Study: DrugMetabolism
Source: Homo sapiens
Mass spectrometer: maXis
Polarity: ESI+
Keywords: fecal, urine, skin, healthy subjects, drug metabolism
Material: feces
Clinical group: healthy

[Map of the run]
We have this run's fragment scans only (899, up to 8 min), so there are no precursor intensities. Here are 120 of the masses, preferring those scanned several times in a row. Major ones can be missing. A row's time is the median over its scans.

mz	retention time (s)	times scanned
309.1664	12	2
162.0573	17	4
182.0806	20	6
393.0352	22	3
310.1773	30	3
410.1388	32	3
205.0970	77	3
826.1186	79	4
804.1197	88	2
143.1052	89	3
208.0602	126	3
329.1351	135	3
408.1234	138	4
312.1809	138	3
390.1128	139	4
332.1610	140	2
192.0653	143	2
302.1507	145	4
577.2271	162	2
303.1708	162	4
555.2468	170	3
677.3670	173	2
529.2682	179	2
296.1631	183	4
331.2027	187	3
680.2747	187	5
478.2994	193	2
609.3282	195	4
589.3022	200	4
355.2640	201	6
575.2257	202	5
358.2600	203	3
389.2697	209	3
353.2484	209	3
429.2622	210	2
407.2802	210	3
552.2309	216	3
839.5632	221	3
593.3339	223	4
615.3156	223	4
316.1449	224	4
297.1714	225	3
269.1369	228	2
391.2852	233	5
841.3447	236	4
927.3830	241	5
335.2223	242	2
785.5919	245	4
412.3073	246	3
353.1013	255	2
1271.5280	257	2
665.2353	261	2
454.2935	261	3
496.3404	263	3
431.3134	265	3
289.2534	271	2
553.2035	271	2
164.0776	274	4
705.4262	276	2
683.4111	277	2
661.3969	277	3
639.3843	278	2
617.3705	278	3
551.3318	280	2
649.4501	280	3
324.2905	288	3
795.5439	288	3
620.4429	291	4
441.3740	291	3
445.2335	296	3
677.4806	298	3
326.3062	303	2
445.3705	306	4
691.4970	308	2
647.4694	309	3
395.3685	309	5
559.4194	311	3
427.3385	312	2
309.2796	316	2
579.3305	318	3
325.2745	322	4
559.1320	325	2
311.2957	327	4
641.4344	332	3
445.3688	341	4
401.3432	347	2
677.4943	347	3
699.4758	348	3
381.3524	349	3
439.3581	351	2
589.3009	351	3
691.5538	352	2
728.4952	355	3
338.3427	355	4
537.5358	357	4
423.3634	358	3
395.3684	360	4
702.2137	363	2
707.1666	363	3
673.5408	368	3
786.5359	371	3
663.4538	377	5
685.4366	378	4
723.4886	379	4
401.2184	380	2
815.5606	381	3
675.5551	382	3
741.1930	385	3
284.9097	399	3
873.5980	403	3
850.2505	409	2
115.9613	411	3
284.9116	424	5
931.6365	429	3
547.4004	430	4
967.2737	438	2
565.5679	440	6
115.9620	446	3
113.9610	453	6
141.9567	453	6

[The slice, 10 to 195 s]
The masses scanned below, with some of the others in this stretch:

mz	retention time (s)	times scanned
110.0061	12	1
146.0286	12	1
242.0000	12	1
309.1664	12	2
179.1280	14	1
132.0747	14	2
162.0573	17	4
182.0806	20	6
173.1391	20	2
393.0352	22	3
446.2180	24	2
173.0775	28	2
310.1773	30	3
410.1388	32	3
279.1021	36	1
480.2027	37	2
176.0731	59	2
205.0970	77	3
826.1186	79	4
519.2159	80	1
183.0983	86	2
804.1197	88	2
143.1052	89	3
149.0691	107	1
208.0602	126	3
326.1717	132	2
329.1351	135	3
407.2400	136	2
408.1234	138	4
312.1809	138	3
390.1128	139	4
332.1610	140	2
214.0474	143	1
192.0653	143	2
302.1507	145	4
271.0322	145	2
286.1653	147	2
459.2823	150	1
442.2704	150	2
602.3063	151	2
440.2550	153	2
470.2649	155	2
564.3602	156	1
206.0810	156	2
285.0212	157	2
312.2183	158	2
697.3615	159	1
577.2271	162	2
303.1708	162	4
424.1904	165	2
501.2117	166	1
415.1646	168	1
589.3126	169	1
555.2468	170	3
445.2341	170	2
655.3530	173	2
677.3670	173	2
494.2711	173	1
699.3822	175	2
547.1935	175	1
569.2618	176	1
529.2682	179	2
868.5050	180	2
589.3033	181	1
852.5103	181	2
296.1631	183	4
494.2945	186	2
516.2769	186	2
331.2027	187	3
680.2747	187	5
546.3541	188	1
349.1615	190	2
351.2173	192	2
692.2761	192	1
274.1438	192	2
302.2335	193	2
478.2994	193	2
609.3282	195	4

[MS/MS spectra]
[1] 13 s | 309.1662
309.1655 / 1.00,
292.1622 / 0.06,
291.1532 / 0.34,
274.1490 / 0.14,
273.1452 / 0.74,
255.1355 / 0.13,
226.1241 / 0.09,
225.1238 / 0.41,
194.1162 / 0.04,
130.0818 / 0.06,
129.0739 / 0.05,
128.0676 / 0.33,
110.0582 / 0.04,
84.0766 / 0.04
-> C12H24N2O7, [M+H]+: fructosyl-lysine or an isomer (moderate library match). NC(CCCCNCC(=O)C(O)C(O)C(O)CO)C(=O)O.
Annotated peaks:
  110.0582 C6H8NO+
  194.1162 C11H16NO2+
  225.1238 C11H17N2O3+
  255.1355 C12H19N2O4+ loss of 3 H2O
  273.1452 C12H21N2O5+ loss of 2 H2O
  291.1532 C12H23N2O6+ loss of H2O
  309.1655 C12H25N2O7+ (precursor)

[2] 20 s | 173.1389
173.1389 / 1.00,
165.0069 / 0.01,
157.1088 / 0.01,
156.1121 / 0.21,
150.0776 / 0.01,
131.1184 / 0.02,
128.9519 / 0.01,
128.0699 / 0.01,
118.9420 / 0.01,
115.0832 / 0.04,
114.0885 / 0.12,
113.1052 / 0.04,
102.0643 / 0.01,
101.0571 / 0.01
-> [M+H]+ of C7H16N4O, probably Acetylagmatine, CC(=O)NCCCCNC(=N)N.
Possible structures for C7H16N4O [M+H]+ (probability):
  Acetylagmatine, CC(=O)NCCCCNC(=N)N: 0.79
  none of these: 0.21
Annotated peaks:
  113.1052 C6H13N2+ loss of CH4N2O
  131.1184 C6H15N2O+ loss of CH2N2
  156.1121 C7H14N3O+ loss of NH3
  173.1389 C7H17N4O+ (precursor)

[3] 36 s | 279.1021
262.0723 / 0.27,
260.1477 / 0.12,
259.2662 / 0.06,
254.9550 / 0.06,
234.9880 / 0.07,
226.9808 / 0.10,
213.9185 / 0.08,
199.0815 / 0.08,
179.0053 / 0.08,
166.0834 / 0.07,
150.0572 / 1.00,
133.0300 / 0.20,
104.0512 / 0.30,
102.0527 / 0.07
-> [M+H]+ of C10H18N2O5S, probably gamma-Glutamylmethionine, CSCCC(NC(=O)CCC(N)C(=O)O)C(=O)O. Likely class: Carboxylic acids and derivatives.
Possible structures for C10H18N2O5S [M+H]+ (probability):
  gamma-Glutamylmethionine, CSCCC(NC(=O)CCC(N)C(=O)O)C(=O)O: 0.78
  Glu-Met, CSCCC(NC(=O)C(N)CCC(=O)O)C(=O)O: 0.03
  none of these: 0.19
Annotated peaks:
  104.0512 C4H10NS+
  133.0300 C5H9O2S+ (*C(CCSC)C(=O)O)
  150.0572 C5H12NO2S+ (*NC(CCSC)C(=O)O)
  262.0723 C10H16NO5S+ loss of NH3

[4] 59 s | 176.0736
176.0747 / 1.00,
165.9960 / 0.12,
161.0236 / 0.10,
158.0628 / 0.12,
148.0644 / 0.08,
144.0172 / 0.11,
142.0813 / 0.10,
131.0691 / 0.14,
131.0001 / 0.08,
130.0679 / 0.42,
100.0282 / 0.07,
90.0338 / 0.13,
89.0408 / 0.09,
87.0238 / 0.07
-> Ion formula probably C7H14NO2S+.

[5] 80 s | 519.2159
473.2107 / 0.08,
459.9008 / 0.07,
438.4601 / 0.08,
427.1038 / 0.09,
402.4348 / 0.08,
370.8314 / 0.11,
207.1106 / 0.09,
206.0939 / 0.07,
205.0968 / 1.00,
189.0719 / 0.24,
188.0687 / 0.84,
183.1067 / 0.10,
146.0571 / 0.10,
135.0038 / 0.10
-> Formula candidates: C26H35N2O7S+ 0.24.

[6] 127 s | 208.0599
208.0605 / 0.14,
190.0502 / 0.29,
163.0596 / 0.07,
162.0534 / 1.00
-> Likely formula C10H9NO4 ([M+H]+, ion C10H10NO4+).
Possible structures for C10H9NO4 [M+H]+ (probability):
  2-(6-hydroxy-2-oxo-1,3-dihydroindol-3-yl)acetic acid, O=C(O)CC1C(=O)Nc2cc(O)ccc21: 0.08
  2-(7-hydroxy-2-oxo-1,3-dihydroindol-3-yl)acetic acid, O=C(O)CC1C(=O)Nc2c(O)cccc21: 0.07
  2-(5-hydroxy-2-oxo-1,3-dihydroindol-3-yl)acetic acid, O=C(O)CC1C(=O)Nc2ccc(O)cc21 (in silico): 0.05
  none of these: 0.80
Annotated peaks:
  162.0534 C9H8NO2+ loss of CH2O2
  190.0502 C10H8NO3+ loss of H2O
  208.0605 C10H10NO4+ (precursor)

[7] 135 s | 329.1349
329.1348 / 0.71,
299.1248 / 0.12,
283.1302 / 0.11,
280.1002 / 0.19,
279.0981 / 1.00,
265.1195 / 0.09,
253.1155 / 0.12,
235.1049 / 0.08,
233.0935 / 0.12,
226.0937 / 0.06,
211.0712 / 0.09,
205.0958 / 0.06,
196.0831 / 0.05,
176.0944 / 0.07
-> Likely formula C14H20N2O7 ([M+H]+, ion C14H21N2O7+).
Possible structures for C14H20N2O7 [M+H]+ (probability):
  COC1=C(NC(C(=O)O)C(C)O)C=C(CO)CC1=NCC(=O)O (in silico): 0.17
  CC=C(N=C1CC(O)(CO)CC(NCC(=O)O)=C1OC)C(=O)O: 0.03
  none of these: 0.80
Annotated peaks:
  205.0958 C11H13N2O2+
  211.0712 C9H11N2O4+
  233.0935 C12H13N2O3+
  235.1049 C12H15N2O3+ loss of C2H6O4
  253.1155 C12H17N2O4+ loss of C2H4O3
  265.1195 C13H17N2O4+ loss of CH2O2 + H2O
  279.0981 C13H15N2O5+
  283.1302 C13H19N2O5+ loss of CH2O2
  299.1248 C13H19N2O6+ loss of CH2O
  329.1348 C14H21N2O7+ (precursor)

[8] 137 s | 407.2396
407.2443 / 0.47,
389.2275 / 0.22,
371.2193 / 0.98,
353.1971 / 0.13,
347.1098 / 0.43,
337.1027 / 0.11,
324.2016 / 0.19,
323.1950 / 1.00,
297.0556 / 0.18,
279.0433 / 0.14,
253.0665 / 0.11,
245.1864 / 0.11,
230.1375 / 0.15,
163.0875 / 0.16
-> Precursor loses H2O to 389.2275, 2 H2O to 371.2193, C6H10O5 to 245.1864.

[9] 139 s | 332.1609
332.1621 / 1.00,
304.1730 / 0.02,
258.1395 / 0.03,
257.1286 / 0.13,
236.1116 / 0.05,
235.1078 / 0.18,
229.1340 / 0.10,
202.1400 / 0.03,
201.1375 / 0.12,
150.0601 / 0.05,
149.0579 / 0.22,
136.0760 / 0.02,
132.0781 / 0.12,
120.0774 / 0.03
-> Ion formula probably C16H27ClNO4+. The call may need more than this one scan.
Possible structures for C16H23ClO4 [M+NH4]+ (probability):
  O=C(OCCOCCOCCCCCCl)c1ccccc1 (in silico): 0.12
  none of these: 0.88
Annotated peaks:
  149.0579 C9H9O2+
  201.1375 C12H22Cl+
  229.1340 C13H22ClO+
  235.1078 C11H20ClO3+ loss of C5H7NO
  257.1286 C14H22ClO2+ loss of C2H5NO2
  332.1621 C16H27ClNO4+ (precursor)

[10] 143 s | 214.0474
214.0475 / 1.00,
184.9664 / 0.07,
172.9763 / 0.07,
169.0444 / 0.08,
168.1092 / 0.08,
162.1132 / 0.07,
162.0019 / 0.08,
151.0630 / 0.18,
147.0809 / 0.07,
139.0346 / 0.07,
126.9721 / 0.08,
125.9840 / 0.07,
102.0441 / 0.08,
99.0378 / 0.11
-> Composition C10H9NNaO3+; not identified further. Another ion of the same compound would help confirm this.

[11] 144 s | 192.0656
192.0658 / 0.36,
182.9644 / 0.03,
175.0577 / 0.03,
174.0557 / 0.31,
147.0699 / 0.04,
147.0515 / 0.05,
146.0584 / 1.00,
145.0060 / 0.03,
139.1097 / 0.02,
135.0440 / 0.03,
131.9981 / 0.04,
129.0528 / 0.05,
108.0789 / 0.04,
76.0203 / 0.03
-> [M+H]+ of C10H9NO3, probably (2-oxo-2,3-dihydro-1H-indol-3-yl)acetic acid, O=C(O)CC1C(O)=Nc2ccccc21.
Possible structures for C10H9NO3 [M+H]+ (probability):
  (2-oxo-2,3-dihydro-1H-indol-3-yl)acetic acid, O=C(O)CC1C(O)=Nc2ccccc21: 0.75
  4-hydroxy-1,2-dihydroquinoline-2-carboxylic acid, O=C(O)C1C=C(O)c2ccccc2N1: 0.03
  none of these: 0.22
Annotated peaks:
  146.0584 C9H8NO+ loss of CH2O2
  174.0557 C10H8NO2+ loss of H2O
  192.0658 C10H10NO3+ (precursor)

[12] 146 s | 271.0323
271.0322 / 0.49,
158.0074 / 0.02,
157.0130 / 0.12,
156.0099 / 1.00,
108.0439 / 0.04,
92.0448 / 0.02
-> C9H10N4O2S2, seen as [M+H]+. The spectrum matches sulfamethizole, c1(NS(=O)(=O)c2ccc(N)cc2)nnc(C)s1 (MSI level 2).
Annotated peaks:
  108.0439 C6H6NO+
  156.0099 C6H6NO2S+ (*S(=O)(=O)c1ccc(N)cc1)
  158.0074 C6H8NS2+
  271.0322 C9H11N4O2S2+ (precursor)

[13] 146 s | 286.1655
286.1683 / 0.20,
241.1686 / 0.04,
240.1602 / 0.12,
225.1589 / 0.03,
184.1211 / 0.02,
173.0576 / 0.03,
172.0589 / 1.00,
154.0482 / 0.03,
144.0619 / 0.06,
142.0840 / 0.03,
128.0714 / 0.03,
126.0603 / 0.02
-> Likely formula C14H23NO5 ([M+H]+, ion C14H24NO5+).
Annotated peaks:
  172.0589 C7H10NO4+
  240.1602 C13H22NO3+ loss of CH2O2

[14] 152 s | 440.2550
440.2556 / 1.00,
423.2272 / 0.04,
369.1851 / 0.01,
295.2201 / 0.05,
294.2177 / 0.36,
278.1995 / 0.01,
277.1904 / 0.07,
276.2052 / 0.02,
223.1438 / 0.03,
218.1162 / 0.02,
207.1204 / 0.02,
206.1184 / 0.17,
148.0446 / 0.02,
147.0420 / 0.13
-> Composition C25H34N3O4+; not identified further. Likely class: Cinnamic acids and derivatives.
Annotated peaks:
  206.1184 C12H16NO2+
  218.1162 C13H16NO2+
  223.1438 C12H19N2O2+
  276.2052 C16H26N3O+
  277.1904 C16H25N2O2+
  423.2272 C25H31N2O4+ loss of NH3
  440.2556 C25H34N3O4+ (precursor)

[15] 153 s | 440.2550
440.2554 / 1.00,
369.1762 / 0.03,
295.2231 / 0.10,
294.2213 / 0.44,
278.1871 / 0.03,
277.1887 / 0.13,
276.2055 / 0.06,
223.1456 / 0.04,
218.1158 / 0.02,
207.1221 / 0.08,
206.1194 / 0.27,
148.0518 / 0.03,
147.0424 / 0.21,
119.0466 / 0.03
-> Likely formula C25H33N3O4 ([M+H]+, ion C25H34N3O4+). Likely class: Cinnamic acids and derivatives.
Possible structures for C25H33N3O4 [M+H]+ (probability):
  NCCCCN(CCCNC(=O)CCc1ccc(O)cc1)C(=O)C=Cc1ccc(O)cc1 (in silico): 0.13
  O=C(C=Cc1ccc(O)cc1)NCCCCNCCCNC(=O)CCc1ccc(O)cc1 (in silico): 0.09
  none of these: 0.78
Annotated peaks:
  147.0424 C9H7O2+
  218.1158 C13H16NO2+
  223.1456 C17H19+
  276.2055 C16H26N3O+
  277.1887 C16H25N2O2+
  294.2213 C21H28N+
  369.1762 C21H25N2O4+ loss of C4H9N
  440.2554 C25H34N3O4+ (precursor)

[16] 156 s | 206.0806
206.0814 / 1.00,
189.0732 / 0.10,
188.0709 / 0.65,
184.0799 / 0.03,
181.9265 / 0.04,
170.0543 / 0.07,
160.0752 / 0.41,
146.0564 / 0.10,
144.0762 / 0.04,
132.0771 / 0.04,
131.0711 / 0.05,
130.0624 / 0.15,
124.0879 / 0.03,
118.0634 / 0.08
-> [M+H]+, C11H11NO3, O=C(O)C(O)Cc1c[nH]c2ccccc12, Indolelactic acid [level 2].
Annotated peaks:
  118.0634 C8H8N+ (*c1c[nH]c2ccccc12)
  160.0752 C10H10NO+ loss of CH2O2
  188.0709 C11H10NO2+ loss of H2O
  206.0814 C11H12NO3+ (precursor)

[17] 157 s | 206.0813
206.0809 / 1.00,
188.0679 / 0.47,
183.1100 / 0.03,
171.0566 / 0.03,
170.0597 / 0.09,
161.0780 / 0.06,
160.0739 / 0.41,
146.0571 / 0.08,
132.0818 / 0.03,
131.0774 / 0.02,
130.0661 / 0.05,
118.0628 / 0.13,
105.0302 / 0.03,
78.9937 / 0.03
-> Tentative: Indolelactic acid (C11H11NO3, [M+H]+), O=C(O)C(O)Cc1c[nH]c2ccccc12, or a close isomer.
Annotated peaks:
  130.0661 C9H8N+ loss of C2H4O3
  132.0818 C9H10N+ loss of C2H2O3
  160.0739 C10H10NO+ loss of CH2O2
  170.0597 C11H8NO+ loss of 2 H2O
  188.0679 C11H10NO2+ loss of H2O
  206.0809 C11H12NO3+ (precursor)

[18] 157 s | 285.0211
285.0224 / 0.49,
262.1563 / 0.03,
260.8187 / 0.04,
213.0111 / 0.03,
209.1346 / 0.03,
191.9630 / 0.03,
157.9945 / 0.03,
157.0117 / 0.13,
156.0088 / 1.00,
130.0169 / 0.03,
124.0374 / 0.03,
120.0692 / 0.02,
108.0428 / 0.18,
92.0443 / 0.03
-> [M+H]+ of C10H9ClN4O2S; best candidate, uncertain: Sulfachloropyridazine, Nc1ccc(S(=O)(=O)Nc2ccc(Cl)nn2)cc1.
Possible structures for C10H9ClN4O2S [M+H]+ (probability):
  Sulfachloropyridazine, Nc1ccc(S(=O)(=O)Nc2ccc(Cl)nn2)cc1: 0.63
  none of these: 0.37

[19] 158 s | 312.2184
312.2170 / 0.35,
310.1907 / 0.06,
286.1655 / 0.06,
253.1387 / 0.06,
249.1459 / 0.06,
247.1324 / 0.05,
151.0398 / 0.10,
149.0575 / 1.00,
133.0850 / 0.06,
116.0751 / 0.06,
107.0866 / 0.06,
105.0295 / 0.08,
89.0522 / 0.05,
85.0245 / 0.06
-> Ion formula probably C17H30NO4+. The call may need more than this one scan.
Annotated peaks:
  107.0866 C8H11+
  149.0575 C9H9O2+
  151.0398 C8H7O3+
  249.1459 C15H21O3+
  312.2170 C17H30NO4+ (precursor)

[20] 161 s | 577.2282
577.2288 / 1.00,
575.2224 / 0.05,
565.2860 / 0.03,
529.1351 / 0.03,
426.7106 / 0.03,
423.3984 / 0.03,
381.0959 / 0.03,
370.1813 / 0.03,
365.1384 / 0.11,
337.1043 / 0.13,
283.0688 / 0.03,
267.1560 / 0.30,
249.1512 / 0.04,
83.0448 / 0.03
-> Likely formula C27H38O12 ([M+Na]+, ion C27H38NaO12+). Another ion of the same compound would help confirm this.
Annotated peaks:
  83.0448 C3H8NaO+
  337.1043 C18H18NaO5+
  365.1384 C13H26NaO10+
  381.0959 C12H22NaO12+

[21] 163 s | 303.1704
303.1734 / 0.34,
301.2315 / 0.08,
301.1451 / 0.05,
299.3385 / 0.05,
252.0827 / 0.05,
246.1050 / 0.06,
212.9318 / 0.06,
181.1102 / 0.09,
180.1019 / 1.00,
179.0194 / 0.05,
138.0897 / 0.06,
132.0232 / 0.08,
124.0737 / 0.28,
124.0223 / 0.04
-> Ion formula probably C17H23N2O3+.
Annotated peaks:
  124.0737 C7H10NO+
  138.0897 C8H12NO+
  180.1019 C10H14NO2+

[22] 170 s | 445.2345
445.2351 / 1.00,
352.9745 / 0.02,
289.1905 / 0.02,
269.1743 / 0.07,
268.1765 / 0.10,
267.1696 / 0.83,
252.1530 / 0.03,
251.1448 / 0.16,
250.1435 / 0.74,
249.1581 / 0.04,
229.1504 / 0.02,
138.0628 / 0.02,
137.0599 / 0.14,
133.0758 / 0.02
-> [M+H]+ of C24H32N2O6; best candidate, uncertain: JBIR-94, COc1cc(CCC(=O)NCCCCNC(=O)CCc2ccc(O)c(OC)c2)ccc1O.
Possible structures for C24H32N2O6 [M+H]+ (probability):
  JBIR-94, COc1cc(CCC(=O)NCCCCNC(=O)CCc2ccc(O)c(OC)c2)ccc1O: 0.52
  none of these: 0.48
Annotated peaks:
  137.0599 C8H9O2+
  249.1581 C14H21N2O2+
  250.1435 C14H20NO3+
  267.1696 C14H23N2O3+
  445.2351 C24H33N2O6+ (precursor)

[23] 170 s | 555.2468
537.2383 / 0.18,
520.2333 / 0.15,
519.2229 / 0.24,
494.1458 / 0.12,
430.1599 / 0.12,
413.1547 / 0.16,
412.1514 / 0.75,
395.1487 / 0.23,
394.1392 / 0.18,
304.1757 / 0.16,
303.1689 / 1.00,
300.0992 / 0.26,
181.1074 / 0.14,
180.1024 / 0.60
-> Precursor loses H2O to 537.2383, 2 H2O to 519.2229. Formula candidates: C33H35N2O6+ 0.12.

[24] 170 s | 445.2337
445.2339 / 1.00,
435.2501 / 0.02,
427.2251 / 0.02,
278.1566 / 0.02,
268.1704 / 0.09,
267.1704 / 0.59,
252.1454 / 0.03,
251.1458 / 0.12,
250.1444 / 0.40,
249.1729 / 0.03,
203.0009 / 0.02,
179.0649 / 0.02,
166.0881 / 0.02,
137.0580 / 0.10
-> [M+H]+ of C24H32N2O6; best candidate, uncertain: JBIR-94, COc1cc(CCC(=O)NCCCCNC(=O)CCc2ccc(O)c(OC)c2)ccc1O. Likely class: Phenols.
Possible structures for C24H32N2O6 [M+H]+ (probability):
  JBIR-94, COc1cc(CCC(=O)NCCCCNC(=O)CCc2ccc(O)c(OC)c2)ccc1O: 0.50
  none of these: 0.50
Annotated peaks:
  137.0580 C8H9O2+
  250.1444 C14H20NO3+
  268.1704 C18H22NO+
  445.2339 C24H33N2O6+ (precursor)

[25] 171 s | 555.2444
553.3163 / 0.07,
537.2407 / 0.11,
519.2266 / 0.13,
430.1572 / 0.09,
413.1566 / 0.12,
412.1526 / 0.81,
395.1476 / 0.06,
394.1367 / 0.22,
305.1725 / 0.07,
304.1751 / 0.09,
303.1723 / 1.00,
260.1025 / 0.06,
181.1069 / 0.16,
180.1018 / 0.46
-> Ion formula probably C27H39O12+. Another ion of the same compound would help confirm this.
Annotated peaks:
  303.1723 C22H23O+
  305.1725 C18H25O4+

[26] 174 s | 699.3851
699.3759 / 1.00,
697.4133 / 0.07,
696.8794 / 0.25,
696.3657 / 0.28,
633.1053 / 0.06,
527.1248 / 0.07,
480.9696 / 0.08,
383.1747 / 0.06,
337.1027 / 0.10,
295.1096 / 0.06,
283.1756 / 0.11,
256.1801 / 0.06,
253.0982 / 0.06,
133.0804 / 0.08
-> Unknown.

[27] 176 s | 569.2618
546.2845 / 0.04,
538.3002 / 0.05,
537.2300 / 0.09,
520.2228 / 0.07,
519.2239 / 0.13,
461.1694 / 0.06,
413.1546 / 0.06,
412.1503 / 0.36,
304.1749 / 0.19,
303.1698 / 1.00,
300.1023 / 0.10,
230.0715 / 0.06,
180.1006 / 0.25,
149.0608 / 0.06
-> Formula candidates: C29H37N4O8+ 0.09; C26H41N4O8S+ 0.08.

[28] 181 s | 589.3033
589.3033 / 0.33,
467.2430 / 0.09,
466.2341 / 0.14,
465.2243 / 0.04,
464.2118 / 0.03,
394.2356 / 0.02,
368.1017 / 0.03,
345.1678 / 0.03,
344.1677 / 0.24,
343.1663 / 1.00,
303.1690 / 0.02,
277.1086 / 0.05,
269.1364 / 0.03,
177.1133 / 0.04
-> [M+H]+ of C33H40N4O6; best candidate, uncertain: C=CC1=C(C)C(CC2=NC(=Cc3[nH]c(CC4NC(=O)C(C)=C4CC)c(C)c3CCC(=O)O)C(CCC(=O)O)=C2C)NC1=O.
Possible structures for C33H40N4O6 [M+H]+ (probability):
  C=CC1=C(C)C(CC2=NC(=Cc3[nH]c(CC4NC(=O)C(C)=C4CC)c(C)c3CCC(=O)O)C(CCC(=O)O)=C2C)NC1=O: 0.56
  none of these: 0.44
Annotated peaks:
  465.2243 C28H33O6+
  589.3033 C33H41N4O6+ (precursor)

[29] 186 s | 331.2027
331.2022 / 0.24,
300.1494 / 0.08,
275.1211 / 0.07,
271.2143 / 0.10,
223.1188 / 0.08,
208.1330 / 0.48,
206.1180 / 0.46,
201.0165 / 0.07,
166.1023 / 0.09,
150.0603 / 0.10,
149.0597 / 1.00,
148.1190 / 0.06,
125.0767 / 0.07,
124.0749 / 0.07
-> Formula candidates: C19H27N2O3+ 0.19.

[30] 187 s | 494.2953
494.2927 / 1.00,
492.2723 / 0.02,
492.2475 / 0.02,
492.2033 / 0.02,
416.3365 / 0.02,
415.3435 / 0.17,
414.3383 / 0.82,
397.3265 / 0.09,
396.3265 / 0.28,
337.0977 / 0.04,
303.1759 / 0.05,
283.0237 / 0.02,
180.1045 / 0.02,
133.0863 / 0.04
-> Likely formula C27H43NO5S ([M+H]+, ion C27H44NO5S+).
Annotated peaks:
  303.1759 C19H27OS+
  396.3265 C27H42NO+ loss of H2O4S
  414.3383 C27H44NO2+ loss of SO3
  494.2927 C27H44NO5S+ (precursor)

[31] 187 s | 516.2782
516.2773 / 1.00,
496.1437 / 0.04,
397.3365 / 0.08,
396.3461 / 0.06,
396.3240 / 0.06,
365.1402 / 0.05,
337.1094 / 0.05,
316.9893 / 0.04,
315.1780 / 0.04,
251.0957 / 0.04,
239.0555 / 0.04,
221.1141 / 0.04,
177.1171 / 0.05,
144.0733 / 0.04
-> Appears at about the same time as scan 30, and together they fit one molecule, C27H43NO5S, as [M+H]+ there and [M+Na]+ here. The ion is then C27H43NNaO5S+.

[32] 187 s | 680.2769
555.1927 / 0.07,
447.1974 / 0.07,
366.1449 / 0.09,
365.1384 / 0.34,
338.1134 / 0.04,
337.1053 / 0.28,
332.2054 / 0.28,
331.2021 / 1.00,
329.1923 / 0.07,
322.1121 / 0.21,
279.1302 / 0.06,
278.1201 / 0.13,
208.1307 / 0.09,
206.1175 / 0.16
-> Formula candidates: C29H46NO17+ 0.10.

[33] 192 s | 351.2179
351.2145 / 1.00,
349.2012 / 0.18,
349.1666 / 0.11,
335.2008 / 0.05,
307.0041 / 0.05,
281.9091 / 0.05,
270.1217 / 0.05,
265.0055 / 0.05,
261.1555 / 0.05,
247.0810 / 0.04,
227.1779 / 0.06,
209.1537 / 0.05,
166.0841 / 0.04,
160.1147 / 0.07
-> Ion formula probably C18H32NaO5+. This scan alone may not settle the call.

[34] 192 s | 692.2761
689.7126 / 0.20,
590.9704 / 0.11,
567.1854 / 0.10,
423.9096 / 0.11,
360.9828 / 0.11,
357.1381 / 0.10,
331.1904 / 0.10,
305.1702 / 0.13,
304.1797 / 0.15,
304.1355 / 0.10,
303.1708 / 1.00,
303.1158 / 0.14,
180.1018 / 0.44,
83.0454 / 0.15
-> Formula candidates: C30H46NO17+ 0.28.

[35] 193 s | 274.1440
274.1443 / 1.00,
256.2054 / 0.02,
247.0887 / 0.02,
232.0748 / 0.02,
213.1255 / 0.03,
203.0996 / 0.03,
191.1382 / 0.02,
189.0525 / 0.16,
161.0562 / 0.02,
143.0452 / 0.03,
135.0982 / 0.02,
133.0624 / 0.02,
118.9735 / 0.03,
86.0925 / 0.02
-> Ion formula probably C16H20NO3+.

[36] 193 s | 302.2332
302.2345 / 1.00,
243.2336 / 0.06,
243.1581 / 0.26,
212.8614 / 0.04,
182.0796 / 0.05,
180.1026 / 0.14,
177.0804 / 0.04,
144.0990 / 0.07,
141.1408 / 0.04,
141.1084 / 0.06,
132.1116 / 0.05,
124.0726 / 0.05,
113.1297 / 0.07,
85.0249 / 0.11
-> Ion formula probably C16H32NO4+.

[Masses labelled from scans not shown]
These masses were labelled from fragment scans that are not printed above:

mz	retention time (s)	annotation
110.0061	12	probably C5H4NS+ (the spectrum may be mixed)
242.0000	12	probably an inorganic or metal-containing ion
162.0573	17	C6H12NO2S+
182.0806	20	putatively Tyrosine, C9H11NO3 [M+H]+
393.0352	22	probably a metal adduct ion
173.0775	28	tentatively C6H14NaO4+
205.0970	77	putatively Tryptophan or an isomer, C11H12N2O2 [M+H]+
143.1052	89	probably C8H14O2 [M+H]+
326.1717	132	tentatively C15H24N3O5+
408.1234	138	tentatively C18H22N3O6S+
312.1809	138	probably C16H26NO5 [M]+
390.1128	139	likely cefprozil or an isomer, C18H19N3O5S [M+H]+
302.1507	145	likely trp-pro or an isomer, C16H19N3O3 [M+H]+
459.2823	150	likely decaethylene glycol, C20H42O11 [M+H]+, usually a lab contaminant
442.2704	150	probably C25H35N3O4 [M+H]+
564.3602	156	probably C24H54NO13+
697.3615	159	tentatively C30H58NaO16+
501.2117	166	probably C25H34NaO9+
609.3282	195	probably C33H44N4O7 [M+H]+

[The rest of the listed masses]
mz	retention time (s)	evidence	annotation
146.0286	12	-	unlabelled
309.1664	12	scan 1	tentatively fructosyl-lysine or an isomer, C12H24N2O7 [M+H]+
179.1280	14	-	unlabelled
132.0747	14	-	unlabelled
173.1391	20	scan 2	likely Acetylagmatine, C7H16N4O [M+H]+
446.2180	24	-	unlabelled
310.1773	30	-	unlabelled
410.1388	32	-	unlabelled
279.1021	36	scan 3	likely gamma-Glutamylmethionine, C10H18N2O5S [M+H]+
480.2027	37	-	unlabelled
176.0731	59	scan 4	tentatively C7H14NO2S+
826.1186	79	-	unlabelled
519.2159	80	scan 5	unlabelled
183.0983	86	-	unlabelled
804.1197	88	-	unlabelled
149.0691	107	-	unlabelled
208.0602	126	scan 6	probably C10H9NO4 [M+H]+
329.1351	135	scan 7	probably C14H20N2O7 [M+H]+
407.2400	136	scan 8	unlabelled
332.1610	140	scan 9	tentatively C16H27ClNO4+
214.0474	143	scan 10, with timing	probably [M+Na]+ of the molecule that gives 192.0653 (likely (2-oxo-2,3-dihydro-1H-indol-3-yl)acetic acid)
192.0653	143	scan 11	likely (2-oxo-2,3-dihydro-1H-indol-3-yl)acetic acid, C10H9NO3 [M+H]+
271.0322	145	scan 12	putatively sulfamethizole, C9H10N4O2S2 [M+H]+, often an added standard
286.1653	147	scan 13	probably C14H23NO5 [M+H]+
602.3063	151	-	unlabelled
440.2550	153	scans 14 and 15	probably C25H33N3O4 [M+H]+
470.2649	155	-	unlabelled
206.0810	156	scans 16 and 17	putatively Indolelactic acid, C11H11NO3 [M+H]+
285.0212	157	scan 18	tentatively Sulfachloropyridazine, C10H9ClN4O2S [M+H]+, often an added standard
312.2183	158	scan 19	tentatively C17H30NO4+
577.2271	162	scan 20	probably C27H38O12 [M+Na]+
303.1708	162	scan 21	tentatively C17H23N2O3+
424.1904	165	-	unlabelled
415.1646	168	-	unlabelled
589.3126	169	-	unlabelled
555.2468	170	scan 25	tentatively C27H39O12+
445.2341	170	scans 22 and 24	tentatively JBIR-94, C24H32N2O6 [M+H]+
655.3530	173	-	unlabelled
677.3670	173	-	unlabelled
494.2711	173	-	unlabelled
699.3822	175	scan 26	unlabelled
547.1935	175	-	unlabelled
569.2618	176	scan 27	unlabelled
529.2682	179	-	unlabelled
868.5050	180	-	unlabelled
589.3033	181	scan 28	tentatively C=CC1=C(C)C(CC2=NC(=Cc3[nH]c(CC4NC(=O)C(C)=C4CC)c(C)c3CCC(=O)O)C(CCC(=O)O)=C2C)NC1=O, C33H40N4O6 [M+H]+
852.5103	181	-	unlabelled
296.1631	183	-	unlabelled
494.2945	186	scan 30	probably C27H43NO5S [M+H]+
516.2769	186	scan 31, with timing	probably [M+Na]+ of the molecule that gives 494.2945 (C27H43NO5S)
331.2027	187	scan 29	unlabelled
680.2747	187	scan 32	unlabelled
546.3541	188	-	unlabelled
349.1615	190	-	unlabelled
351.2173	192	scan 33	tentatively C18H32NaO5+
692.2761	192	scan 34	unlabelled
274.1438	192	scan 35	tentatively C16H20NO3+
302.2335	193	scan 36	tentatively C16H32NO4+
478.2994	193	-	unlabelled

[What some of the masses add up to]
- At 143 s, 2 masses probably come from one molecule, likely (2-oxo-2,3-dihydro-1H-indol-3-yl)acetic acid (C10H9NO3): 192.0653 [M+H]+ and 214.0474 [M+Na]+.
- At 186 s, 2 masses probably come from one molecule, C27H43NO5S: 494.2945 [M+H]+ and 516.2769 [M+Na]+.